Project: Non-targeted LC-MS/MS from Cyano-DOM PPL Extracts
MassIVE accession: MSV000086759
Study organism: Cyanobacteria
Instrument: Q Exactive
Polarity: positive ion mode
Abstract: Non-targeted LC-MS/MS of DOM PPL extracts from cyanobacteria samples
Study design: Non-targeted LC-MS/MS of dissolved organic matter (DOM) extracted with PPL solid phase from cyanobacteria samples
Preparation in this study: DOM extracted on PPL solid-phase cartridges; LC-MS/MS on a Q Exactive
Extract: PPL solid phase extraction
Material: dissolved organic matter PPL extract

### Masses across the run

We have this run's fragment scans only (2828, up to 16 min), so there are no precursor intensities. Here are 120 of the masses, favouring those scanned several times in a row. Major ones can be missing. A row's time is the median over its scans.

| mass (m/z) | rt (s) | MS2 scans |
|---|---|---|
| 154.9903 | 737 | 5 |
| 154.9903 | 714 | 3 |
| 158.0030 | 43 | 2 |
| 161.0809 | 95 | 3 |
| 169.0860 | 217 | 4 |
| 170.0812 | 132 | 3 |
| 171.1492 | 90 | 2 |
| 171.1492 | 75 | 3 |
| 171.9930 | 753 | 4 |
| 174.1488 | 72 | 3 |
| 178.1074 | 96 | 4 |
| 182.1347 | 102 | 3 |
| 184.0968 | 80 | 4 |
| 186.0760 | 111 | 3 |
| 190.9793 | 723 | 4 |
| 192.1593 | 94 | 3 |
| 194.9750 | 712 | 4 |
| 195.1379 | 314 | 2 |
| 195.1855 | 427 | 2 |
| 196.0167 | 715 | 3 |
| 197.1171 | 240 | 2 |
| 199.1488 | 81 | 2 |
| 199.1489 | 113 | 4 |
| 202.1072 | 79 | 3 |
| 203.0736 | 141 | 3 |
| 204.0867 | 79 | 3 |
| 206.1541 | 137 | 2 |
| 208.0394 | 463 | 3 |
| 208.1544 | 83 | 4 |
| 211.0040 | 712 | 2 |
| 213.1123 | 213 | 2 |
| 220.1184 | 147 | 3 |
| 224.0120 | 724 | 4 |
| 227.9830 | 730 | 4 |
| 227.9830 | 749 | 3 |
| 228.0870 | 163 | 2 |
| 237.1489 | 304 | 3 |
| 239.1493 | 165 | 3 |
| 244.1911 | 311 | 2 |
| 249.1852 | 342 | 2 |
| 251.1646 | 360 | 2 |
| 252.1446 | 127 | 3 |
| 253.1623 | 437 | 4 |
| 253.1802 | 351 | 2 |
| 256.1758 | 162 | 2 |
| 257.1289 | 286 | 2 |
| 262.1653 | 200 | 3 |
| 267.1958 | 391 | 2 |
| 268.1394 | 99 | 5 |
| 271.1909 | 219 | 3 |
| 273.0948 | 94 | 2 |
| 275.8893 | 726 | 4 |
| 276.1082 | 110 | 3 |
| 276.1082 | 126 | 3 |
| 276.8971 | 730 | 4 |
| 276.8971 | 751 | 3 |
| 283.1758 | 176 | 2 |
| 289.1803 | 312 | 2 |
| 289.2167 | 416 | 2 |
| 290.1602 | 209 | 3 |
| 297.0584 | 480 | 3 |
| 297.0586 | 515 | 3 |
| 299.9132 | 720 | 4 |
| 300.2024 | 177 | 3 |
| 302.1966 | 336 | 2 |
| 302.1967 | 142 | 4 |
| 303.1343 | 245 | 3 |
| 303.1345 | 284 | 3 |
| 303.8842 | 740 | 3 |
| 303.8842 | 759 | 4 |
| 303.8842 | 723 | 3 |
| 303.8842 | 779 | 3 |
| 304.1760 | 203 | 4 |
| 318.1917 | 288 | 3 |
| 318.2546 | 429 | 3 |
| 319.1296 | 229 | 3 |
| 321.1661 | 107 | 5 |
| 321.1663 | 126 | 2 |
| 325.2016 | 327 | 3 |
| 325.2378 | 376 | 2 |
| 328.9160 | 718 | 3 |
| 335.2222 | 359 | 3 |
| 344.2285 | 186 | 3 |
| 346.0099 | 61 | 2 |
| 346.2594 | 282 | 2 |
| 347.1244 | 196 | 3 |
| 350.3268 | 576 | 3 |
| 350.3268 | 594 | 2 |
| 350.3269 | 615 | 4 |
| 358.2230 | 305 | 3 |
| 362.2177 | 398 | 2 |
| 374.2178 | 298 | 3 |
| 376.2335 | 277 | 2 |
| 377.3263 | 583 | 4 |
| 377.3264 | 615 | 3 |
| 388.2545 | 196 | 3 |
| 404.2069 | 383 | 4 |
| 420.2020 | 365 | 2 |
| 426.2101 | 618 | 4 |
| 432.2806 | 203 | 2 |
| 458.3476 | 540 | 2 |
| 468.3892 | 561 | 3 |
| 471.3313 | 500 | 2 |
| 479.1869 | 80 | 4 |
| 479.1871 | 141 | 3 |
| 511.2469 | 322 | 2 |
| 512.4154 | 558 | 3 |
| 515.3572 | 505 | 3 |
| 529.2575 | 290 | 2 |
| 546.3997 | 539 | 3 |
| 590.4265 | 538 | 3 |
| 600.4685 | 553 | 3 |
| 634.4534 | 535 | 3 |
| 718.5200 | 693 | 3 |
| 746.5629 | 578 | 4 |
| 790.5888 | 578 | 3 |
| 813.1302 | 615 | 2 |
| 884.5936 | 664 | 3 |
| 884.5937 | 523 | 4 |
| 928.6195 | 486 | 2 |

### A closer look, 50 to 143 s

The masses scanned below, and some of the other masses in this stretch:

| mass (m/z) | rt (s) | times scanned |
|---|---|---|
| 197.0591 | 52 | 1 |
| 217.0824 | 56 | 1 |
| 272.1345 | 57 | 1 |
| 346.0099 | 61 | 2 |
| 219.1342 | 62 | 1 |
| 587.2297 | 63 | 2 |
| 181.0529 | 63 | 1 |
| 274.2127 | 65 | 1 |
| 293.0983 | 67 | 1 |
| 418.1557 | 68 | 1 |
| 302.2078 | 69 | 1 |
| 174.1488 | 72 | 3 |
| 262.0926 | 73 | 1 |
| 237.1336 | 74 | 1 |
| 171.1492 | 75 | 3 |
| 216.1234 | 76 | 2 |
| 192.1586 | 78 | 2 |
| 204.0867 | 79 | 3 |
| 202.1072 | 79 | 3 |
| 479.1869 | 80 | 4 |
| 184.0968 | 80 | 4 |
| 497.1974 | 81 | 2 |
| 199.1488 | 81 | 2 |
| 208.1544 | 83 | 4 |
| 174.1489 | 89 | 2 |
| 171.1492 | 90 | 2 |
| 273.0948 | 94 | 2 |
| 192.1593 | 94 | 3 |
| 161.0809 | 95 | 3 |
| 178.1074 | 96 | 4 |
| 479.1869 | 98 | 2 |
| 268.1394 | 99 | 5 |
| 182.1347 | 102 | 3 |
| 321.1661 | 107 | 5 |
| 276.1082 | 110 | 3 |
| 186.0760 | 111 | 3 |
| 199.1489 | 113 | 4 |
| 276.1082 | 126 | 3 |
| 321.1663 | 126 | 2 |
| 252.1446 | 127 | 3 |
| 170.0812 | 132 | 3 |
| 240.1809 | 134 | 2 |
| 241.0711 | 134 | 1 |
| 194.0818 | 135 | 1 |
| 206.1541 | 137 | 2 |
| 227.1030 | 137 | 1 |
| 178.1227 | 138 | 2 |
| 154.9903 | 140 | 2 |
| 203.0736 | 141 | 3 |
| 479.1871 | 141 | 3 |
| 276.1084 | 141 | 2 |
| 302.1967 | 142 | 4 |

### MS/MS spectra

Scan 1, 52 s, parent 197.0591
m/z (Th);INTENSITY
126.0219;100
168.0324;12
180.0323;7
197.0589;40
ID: C5H13N2O4S+; most likely C5H12N2O4S as [M+H]+. No structure assigned.
Assigned peaks:
  126.0219 C2H8NO3S+ (C3H5NO lost)
  168.0324 C4H10NO4S+ (CH3N lost)
  180.0323 C5H10NO4S+ (NH3 lost)
  197.0589 precursor
Ranked candidates for C5H12N2O4S [M+H]+:
  20% 2-(3-aminopropanoylamino)ethanesulfonic acid, NCCC(=O)NCCS(=O)(=O)O (in silico)
  3% 2-aminoethylsulfonyl 3-aminopropanoate, NCCC(=O)OS(=O)(=O)CCN
  77% not listed

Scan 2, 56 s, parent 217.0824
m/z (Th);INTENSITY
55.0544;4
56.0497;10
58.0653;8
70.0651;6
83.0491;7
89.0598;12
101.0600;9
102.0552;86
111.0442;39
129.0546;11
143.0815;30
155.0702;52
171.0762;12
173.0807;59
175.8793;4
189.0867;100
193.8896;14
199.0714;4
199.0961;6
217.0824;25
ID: C8H13N2O5+; most likely C8H12N2O5 as [M+H]+. No structure assigned. Likely class: Carboxylic acids and derivatives.
Assigned peaks:
  55.0544 C4H7+
  56.0497 C3H6N+
  58.0653 C3H8N+
  70.0651 C4H8N+
  83.0491 C5H7O+
  89.0598 C4H9O2+
  101.0600 C5H9O2+
  102.0552 C4H8NO2+
  111.0442 C6H7O2+
  129.0546 C6H9O3+ (C2H4N2O2 lost)
  143.0815 C6H11N2O2+ (C2H2O3 lost)
  171.0762 C7H11N2O3+ (CH2O2 lost)
  189.0867 C7H13N2O4+ (CO lost)
  199.0714 C8H11N2O4+ (H2O lost)
  217.0824 precursor

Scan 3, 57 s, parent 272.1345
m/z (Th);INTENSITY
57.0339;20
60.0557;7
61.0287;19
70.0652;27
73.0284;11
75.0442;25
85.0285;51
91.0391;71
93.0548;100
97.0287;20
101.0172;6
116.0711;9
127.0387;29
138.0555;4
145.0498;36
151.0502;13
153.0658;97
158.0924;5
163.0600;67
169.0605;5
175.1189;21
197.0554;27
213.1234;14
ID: The ion is C9H22NO8+.
Assigned peaks:
  57.0339 C3H5O+
  61.0287 C2H5O2+
  73.0284 C3H5O2+
  75.0442 C3H7O2+
  85.0285 C4H5O2+
  91.0391 C3H7O3+
  93.0548 C3H9O3+
  97.0287 C5H5O2+
  127.0387 C6H7O3+
  145.0498 C6H9O4+
  163.0600 C6H11O5+

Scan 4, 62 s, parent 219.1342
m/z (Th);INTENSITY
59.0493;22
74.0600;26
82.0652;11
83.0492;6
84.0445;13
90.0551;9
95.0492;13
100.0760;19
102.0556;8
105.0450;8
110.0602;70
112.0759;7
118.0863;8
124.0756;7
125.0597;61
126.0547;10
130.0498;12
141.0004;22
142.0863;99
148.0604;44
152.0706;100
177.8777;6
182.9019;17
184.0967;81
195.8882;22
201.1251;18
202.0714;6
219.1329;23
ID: The ion is C9H19N2O4+.
Assigned peaks:
  59.0493 C3H7O+
  74.0600 C3H8NO+
  82.0652 C5H8N+
  83.0492 C5H7O+
  84.0445 C4H6NO+
  90.0551 C3H8NO2+
  95.0492 C6H7O+
  100.0760 C5H10NO+
  102.0556 C4H8NO2+
  105.0450 C6H5N2+
  110.0602 C6H8NO+
  112.0759 C6H10NO+
  118.0863 C5H12NO2+
  124.0756 C7H10NO+
  125.0597 C7H9O2+
  126.0547 C6H8NO2+
  130.0498 C5H8NO3+ (C4H11NO lost)
  142.0863 C7H12NO2+ (C2H7NO2 lost)
  148.0604 C5H10NO4+ (C4H9N lost)
  152.0706 C8H10NO2+
  184.0967 C9H14NO3+ (H2O + NH3 lost)
  219.1329 precursor

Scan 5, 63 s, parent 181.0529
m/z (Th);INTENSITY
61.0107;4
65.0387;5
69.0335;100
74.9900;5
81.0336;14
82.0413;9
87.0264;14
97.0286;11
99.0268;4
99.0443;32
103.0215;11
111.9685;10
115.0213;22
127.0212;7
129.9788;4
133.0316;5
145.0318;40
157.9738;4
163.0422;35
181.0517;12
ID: C6H13O4S+; most likely C6H12O4S as [M+H]+. No structure assigned.
Assigned peaks:
  61.0107 C2H5S+
  65.0387 C5H5+
  69.0335 C4H5O+
  74.9900 C2H3OS+
  81.0336 C5H5O+
  87.0264 C4H7S+ (C2H6O4 lost)
  97.0286 C5H5O2+
  99.0268 C5H7S+
  99.0443 C5H7O2+
  103.0215 C4H7OS+ (C2H6O3 lost)
  115.0213 C5H7OS+
  127.0212 C6H7OS+ (3 H2O lost)
  133.0316 C5H9O2S+ (CH4O2 lost)
  145.0318 C6H9O2S+ (2 H2O lost)
  163.0422 C6H11O3S+ (H2O lost)
  181.0517 precursor

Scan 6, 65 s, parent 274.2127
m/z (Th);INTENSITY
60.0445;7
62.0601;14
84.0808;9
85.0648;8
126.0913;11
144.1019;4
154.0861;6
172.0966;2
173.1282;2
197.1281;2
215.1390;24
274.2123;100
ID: Precursor loses C3H9N to 215.1390. Ranked ion formulas (unconfirmed): C13H28N3O3+ 0.78. If right, neutral C13H27N3O3, [M+H]+. Assuming C13H28N3O3+: assigned ions: 215.1390 C10H19N2O3+, 197.1281 C10H17N2O2+, 173.1282 C8H17N2O2+, 172.0966 C8H14NO3+, 144.1019 C7H14NO2+, 126.0913 C7H12NO+, 85.0648 C5H9O+, 84.0808 C5H10N+, 62.0601 C2H8NO+, 60.0445 C2H6NO+.

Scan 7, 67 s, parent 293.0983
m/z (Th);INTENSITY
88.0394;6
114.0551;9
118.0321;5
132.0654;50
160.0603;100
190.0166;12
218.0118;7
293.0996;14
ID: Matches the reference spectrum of EDTA. Formula C10H16N2O8, ion [M+H]+, structure O=C(O)CN(CCN(CC(=O)O)CC(=O)O)CC(=O)O.
Assigned peaks:
  88.0394 C3H6NO2+
  114.0551 C5H8NO2+
  132.0654 C5H10NO3+
  160.0603 C6H10NO4+ (piece *CCN(CC(=O)O)CC(=O)O)
  293.0996 precursor

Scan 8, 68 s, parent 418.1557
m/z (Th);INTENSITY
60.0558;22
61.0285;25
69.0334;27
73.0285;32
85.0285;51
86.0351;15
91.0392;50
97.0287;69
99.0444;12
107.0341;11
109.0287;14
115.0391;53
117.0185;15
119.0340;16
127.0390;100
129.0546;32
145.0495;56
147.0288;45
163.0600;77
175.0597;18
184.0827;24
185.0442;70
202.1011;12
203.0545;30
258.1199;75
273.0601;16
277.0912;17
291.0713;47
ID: The ion is C14H28NO13+.
Assigned peaks:
  61.0285 C2H5O2+
  69.0334 C4H5O+
  73.0285 C3H5O2+
  85.0285 C4H5O2+
  91.0392 C3H7O3+
  97.0287 C5H5O2+
  99.0444 C5H7O2+
  107.0341 C3H7O4+
  109.0287 C6H5O2+
  115.0391 C5H7O3+
  117.0185 C4H5O4+
  119.0340 C4H7O4+
  127.0390 C6H7O3+
  129.0546 C6H9O3+
  145.0495 C6H9O4+
  147.0288 C5H7O5+
  163.0600 C6H11O5+
  175.0597 C7H11O5+
  184.0827 C5H14NO6+
  185.0442 C8H9O5+
  203.0545 C8H11O6+
  258.1199 C8H20NO8+
  273.0601 C11H13O8+
  277.0912 C11H17O8+
  291.0713 C11H15O9+

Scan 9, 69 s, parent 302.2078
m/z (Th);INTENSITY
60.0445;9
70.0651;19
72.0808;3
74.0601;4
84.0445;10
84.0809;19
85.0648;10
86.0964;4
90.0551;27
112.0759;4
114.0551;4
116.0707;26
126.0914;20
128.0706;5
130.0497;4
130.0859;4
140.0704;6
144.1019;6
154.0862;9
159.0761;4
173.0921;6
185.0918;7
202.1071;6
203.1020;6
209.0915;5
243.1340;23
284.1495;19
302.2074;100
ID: Precursor loses C3H9N to 243.1340. Low-mass fragments fit 173.0921 C7H13N2O3+, 159.0761 C6H11N2O3+, 130.0497 C5H8NO3+, 116.0707 C5H10NO2+, 114.0551 C5H8NO2+, 112.0759 C6H10NO+, 90.0551 C3H8NO2+, 86.0964 C5H12N+, 84.0809 C5H10N+, 84.0445 C4H6NO+, 74.0601 C3H8NO+, 72.0808 C4H10N+, 70.0651 C4H8N+, 60.0445 C2H6NO+. Commonly read as 84.0809 (lysine or pipecolate immonium), 84.0445 (glutamate or glutamine fragment), 70.0651 (proline immonium), though other structures fit. Ranked ion formulas (unconfirmed): C14H28N3O4+ 0.28.

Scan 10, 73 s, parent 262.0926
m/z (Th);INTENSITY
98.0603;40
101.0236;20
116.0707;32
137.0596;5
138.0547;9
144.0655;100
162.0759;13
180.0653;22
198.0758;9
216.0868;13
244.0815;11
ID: [M+H]+ of C10H15NO7; a weak lead is 2-(3-carboxypropanoylamino)hexanedioic acid, O=C(O)CCCC(NC(=O)CCC(=O)O)C(=O)O or something close to it.
Assigned peaks:
  98.0603 C5H8NO+
  101.0236 C4H5O3+
  116.0707 C5H10NO2+
  137.0596 C8H9O2+
  138.0547 C7H8NO2+
  144.0655 C6H10NO3+
  162.0759 C6H12NO4+
  180.0653 C9H10NO3+
  198.0758 C9H12NO4+ (CH2O2 + H2O lost)
  216.0868 C9H14NO5+ (CH2O2 lost)
  244.0815 C10H14NO6+ (H2O lost)
Ranked candidates for C10H15NO7 [M+H]+:
  44% 2-(3-carboxypropanoylamino)hexanedioic acid, O=C(O)CCCC(NC(=O)CCC(=O)O)C(=O)O
  56% not listed

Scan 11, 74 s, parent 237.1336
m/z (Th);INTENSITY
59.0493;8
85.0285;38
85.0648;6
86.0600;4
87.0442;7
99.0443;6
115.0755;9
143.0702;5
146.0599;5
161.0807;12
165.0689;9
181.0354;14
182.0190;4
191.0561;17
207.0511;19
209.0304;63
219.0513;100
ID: Ion formula probably C10H21O6+. This ion alone may not settle the call. Some main peaks are unassigned, so the spectrum may be mixed.

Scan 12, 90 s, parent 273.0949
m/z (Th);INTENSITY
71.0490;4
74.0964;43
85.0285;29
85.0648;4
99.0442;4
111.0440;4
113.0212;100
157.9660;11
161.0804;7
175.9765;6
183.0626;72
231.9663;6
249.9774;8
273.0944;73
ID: C10H18NaO7+; most likely C10H18O7 as [M+Na]+. No structure assigned.
Assigned peaks:
  71.0490 C4H7O+
  85.0285 C4H5O2+
  85.0648 C5H9O+
  99.0442 C5H7O2+
  111.0440 C6H7O2+
  113.0212 C3H6NaO3+
  161.0804 C7H13O4+
  183.0626 C7H12NaO4+ (C3H6O3 lost)
  273.0944 precursor

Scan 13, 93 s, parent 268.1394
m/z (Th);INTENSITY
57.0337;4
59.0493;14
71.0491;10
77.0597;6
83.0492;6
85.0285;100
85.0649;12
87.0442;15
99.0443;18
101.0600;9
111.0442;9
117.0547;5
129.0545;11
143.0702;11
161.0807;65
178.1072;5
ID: C10H22NO7+; most likely C10H18O7 as [M+NH4]+. No structure assigned.
Assigned peaks:
  57.0337 C3H5O+
  59.0493 C3H7O+
  71.0491 C4H7O+
  77.0597 C3H9O2+
  83.0492 C5H7O+
  85.0285 C4H5O2+
  85.0649 C5H9O+
  87.0442 C4H7O2+
  99.0443 C5H7O2+
  101.0600 C5H9O2+
  111.0442 C6H7O2+
  117.0547 C5H9O3+
  129.0545 C6H9O3+
  143.0702 C7H11O3+
  161.0807 C7H13O4+
  178.1072 C7H16NO4+ (C3H6O3 lost)

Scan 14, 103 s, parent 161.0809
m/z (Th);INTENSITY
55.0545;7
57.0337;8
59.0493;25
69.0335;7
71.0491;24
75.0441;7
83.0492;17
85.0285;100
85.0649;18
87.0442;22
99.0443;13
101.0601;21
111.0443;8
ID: The ion is C7H13O4+.
Assigned peaks:
  55.0545 C4H7+
  57.0337 C3H5O+
  59.0493 C3H7O+
  69.0335 C4H5O+ (C3H8O3 lost)
  71.0491 C4H7O+ (C3H6O3 lost)
  75.0441 C3H7O2+ (C4H6O2 lost)
  83.0492 C5H7O+ (C2H6O3 lost)
  85.0285 C4H5O2+ (C3H8O2 lost)
  85.0649 C5H9O+ (C2H4O3 lost)
  87.0442 C4H7O2+ (C3H6O2 lost)
  99.0443 C5H7O2+ (C2H6O2 lost)
  101.0601 C5H9O2+ (C2H4O2 lost)
  111.0443 C6H7O2+

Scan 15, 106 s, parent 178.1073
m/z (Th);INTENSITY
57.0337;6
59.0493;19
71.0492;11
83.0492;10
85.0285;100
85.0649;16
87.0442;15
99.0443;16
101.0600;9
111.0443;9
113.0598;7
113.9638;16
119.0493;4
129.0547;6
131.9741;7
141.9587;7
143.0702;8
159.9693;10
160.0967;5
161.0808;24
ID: The ion is C7H16NO4+.
Assigned peaks:
  57.0337 C3H5O+
  59.0493 C3H7O+
  71.0492 C4H7O+
  83.0492 C5H7O+
  85.0285 C4H5O2+
  85.0649 C5H9O+ (C2H7NO3 lost)
  87.0442 C4H7O2+ (C3H9NO2 lost)
  99.0443 C5H7O2+
  101.0600 C5H9O2+ (C2H7NO2 lost)
  111.0443 C6H7O2+
  113.0598 C6H9O2+
  129.0547 C6H9O3+
  143.0702 C7H11O3+ (H2O + NH3 lost)
  160.0967 C7H14NO3+ (H2O lost)
  161.0808 C7H13O4+ (NH3 lost)

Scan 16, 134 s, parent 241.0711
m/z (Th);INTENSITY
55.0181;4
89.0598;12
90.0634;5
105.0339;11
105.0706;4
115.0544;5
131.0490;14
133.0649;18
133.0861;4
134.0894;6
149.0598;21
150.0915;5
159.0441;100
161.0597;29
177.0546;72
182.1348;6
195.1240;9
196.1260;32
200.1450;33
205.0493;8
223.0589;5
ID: C11H13O6+; most likely C11H12O6 as [M+H]+. No structure assigned.
Assigned peaks:
  55.0181 C3H3O+
  89.0598 C4H9O2+
  105.0339 C7H5O+
  105.0706 C8H9+
  115.0544 C9H7+
  131.0490 C9H7O+
  133.0649 C9H9O+
  149.0598 C9H9O2+ (C2H4O4 lost)
  159.0441 C10H7O2+
  161.0597 C10H9O2+ (CH4O4 lost)
  177.0546 C10H9O3+ (CH2O2 + H2O lost)
  205.0493 C11H9O4+ (2 H2O lost)
  223.0589 C11H11O5+ (H2O lost)
Ranked candidates for C11H12O6 [M+H]+:
  32% SHCHC, O=C(O)CCC(=O)C1=CC=CC(O)C1C(=O)O
  11% O=C(O)C1(O)C=C(c2ccoc2)C(O)C(O)C1
  57% not listed

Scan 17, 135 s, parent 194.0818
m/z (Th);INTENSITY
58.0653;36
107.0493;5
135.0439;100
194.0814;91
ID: The ion is C10H12NO3+.
Assigned peaks:
  58.0653 C3H8N+
  107.0493 C7H7O+ (C3H5NO2 lost)
  135.0439 C8H7O2+ (C2H5NO lost)
  194.0814 precursor
Ranked candidates for C10H11NO3 [M+H]+:
  22% Phenylacetylglycine, O=C(O)CNC(=O)Cc1ccccc1
  78% not listed

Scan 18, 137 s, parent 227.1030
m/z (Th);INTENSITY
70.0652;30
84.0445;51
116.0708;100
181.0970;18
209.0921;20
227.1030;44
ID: Neutral formula C10H14N2O4 ([M+H]+); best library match PyroGlu-Pro, SMILES C1(=O)CCC(C(=O)N2CCCC2C(=O)O)N1.
Assigned peaks:
  70.0652 C4H8N+ pyrrolinium (proline/pyrrolidine immonium)
  84.0445 C4H6NO+ (piece *C1CCC(=O)N1)
  116.0708 C5H10NO2+
  181.0970 C9H13N2O2+ (CH2O2 lost)
  209.0921 C10H13N2O3+ (H2O lost)
  227.1030 precursor

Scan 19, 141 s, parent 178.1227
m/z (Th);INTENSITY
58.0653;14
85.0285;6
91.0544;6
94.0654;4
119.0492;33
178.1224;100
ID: The ion is C11H16NO+.
Assigned peaks:
  58.0653 C3H8N+
  91.0544 C7H7+ (C4H9NO lost)
  94.0654 C6H8N+ (C5H8O lost)
  119.0492 C8H7O+ (C3H9N lost)
  178.1224 precursor
Ranked candidates for C11H16NO [M]+:
  30% (3-formylphenyl)methyl-trimethylazanium, C[N+](C)(C)Cc1cccc(C=O)c1
  27% (2-formylphenyl)methyl-trimethylazanium, C[N+](C)(C)Cc1ccccc1C=O
  16% trimethyl(phenacyl)azanium, C[N+](C)(C)CC(=O)c1ccccc1
  4% (4-formylphenyl)methyl-trimethylazanium, C[N+](C)(C)Cc1ccc(C=O)cc1
  23% not listed

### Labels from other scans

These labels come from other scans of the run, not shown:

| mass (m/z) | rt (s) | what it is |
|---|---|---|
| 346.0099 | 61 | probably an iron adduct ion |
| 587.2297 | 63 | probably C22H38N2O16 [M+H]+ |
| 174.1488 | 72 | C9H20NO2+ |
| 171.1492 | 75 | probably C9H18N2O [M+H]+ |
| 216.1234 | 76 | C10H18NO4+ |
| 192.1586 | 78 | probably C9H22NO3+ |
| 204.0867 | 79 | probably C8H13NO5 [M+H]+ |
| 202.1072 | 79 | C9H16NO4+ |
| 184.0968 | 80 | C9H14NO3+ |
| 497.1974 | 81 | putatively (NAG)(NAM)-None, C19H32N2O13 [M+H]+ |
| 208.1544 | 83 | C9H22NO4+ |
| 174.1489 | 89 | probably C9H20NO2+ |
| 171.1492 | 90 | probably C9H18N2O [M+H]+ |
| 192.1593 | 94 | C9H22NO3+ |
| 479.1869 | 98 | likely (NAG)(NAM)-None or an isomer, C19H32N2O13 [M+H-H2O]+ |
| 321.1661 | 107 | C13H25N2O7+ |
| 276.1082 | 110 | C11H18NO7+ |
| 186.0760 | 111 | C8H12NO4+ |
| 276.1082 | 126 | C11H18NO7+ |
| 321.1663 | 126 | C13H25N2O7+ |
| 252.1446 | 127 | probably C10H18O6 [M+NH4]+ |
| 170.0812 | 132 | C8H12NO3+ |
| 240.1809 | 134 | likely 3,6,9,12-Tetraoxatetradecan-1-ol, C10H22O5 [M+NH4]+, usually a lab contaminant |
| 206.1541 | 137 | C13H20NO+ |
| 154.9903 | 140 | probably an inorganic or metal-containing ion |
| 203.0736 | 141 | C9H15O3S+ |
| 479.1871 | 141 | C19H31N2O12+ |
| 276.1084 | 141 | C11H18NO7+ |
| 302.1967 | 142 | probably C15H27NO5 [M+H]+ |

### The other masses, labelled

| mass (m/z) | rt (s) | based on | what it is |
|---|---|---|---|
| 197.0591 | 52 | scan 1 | probably C5H12N2O4S [M+H]+ |
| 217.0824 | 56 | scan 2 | probably C8H12N2O5 [M+H]+ |
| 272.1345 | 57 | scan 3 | C9H22NO8+ |
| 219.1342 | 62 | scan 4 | C9H19N2O4+ |
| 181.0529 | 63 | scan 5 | probably C6H12O4S [M+H]+ |
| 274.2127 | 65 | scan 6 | not assigned |
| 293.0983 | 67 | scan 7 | putatively EDTA, C10H16N2O8 [M+H]+, usually a lab contaminant |
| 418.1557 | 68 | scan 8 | C14H28NO13+ |
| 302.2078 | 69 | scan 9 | not assigned |
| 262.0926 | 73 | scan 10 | tentatively 2-(3-carboxypropanoylamino)hexanedioic acid or an isomer, C10H15NO7 [M+H]+ |
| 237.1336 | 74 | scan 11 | tentatively C10H21O6+ (the spectrum may be mixed) |
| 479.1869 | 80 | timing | probably [M+H-H2O]+ of the molecule that gives 497.1974 (putatively (NAG)(NAM)-None) |
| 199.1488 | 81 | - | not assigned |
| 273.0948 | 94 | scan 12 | probably C10H18O7 [M+Na]+ |
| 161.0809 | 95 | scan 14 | C7H13O4+ |
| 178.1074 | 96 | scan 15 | C7H16NO4+ |
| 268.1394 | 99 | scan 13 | probably C10H18O7 [M+NH4]+ |
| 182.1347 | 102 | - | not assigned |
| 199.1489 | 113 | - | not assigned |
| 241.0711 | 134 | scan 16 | probably C11H12O6 [M+H]+ |
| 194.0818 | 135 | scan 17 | C10H12NO3+ |
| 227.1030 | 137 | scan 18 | putatively PyroGlu-Pro, C10H14N2O4 [M+H]+ |
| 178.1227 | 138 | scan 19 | C11H16NO+ |

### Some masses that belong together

- At 81 s, 2 masses probably come from one molecule, putatively (NAG)(NAM)-None (C19H32N2O13): 497.1974 [M+H]+ and 479.1869 [M+H-H2O]+.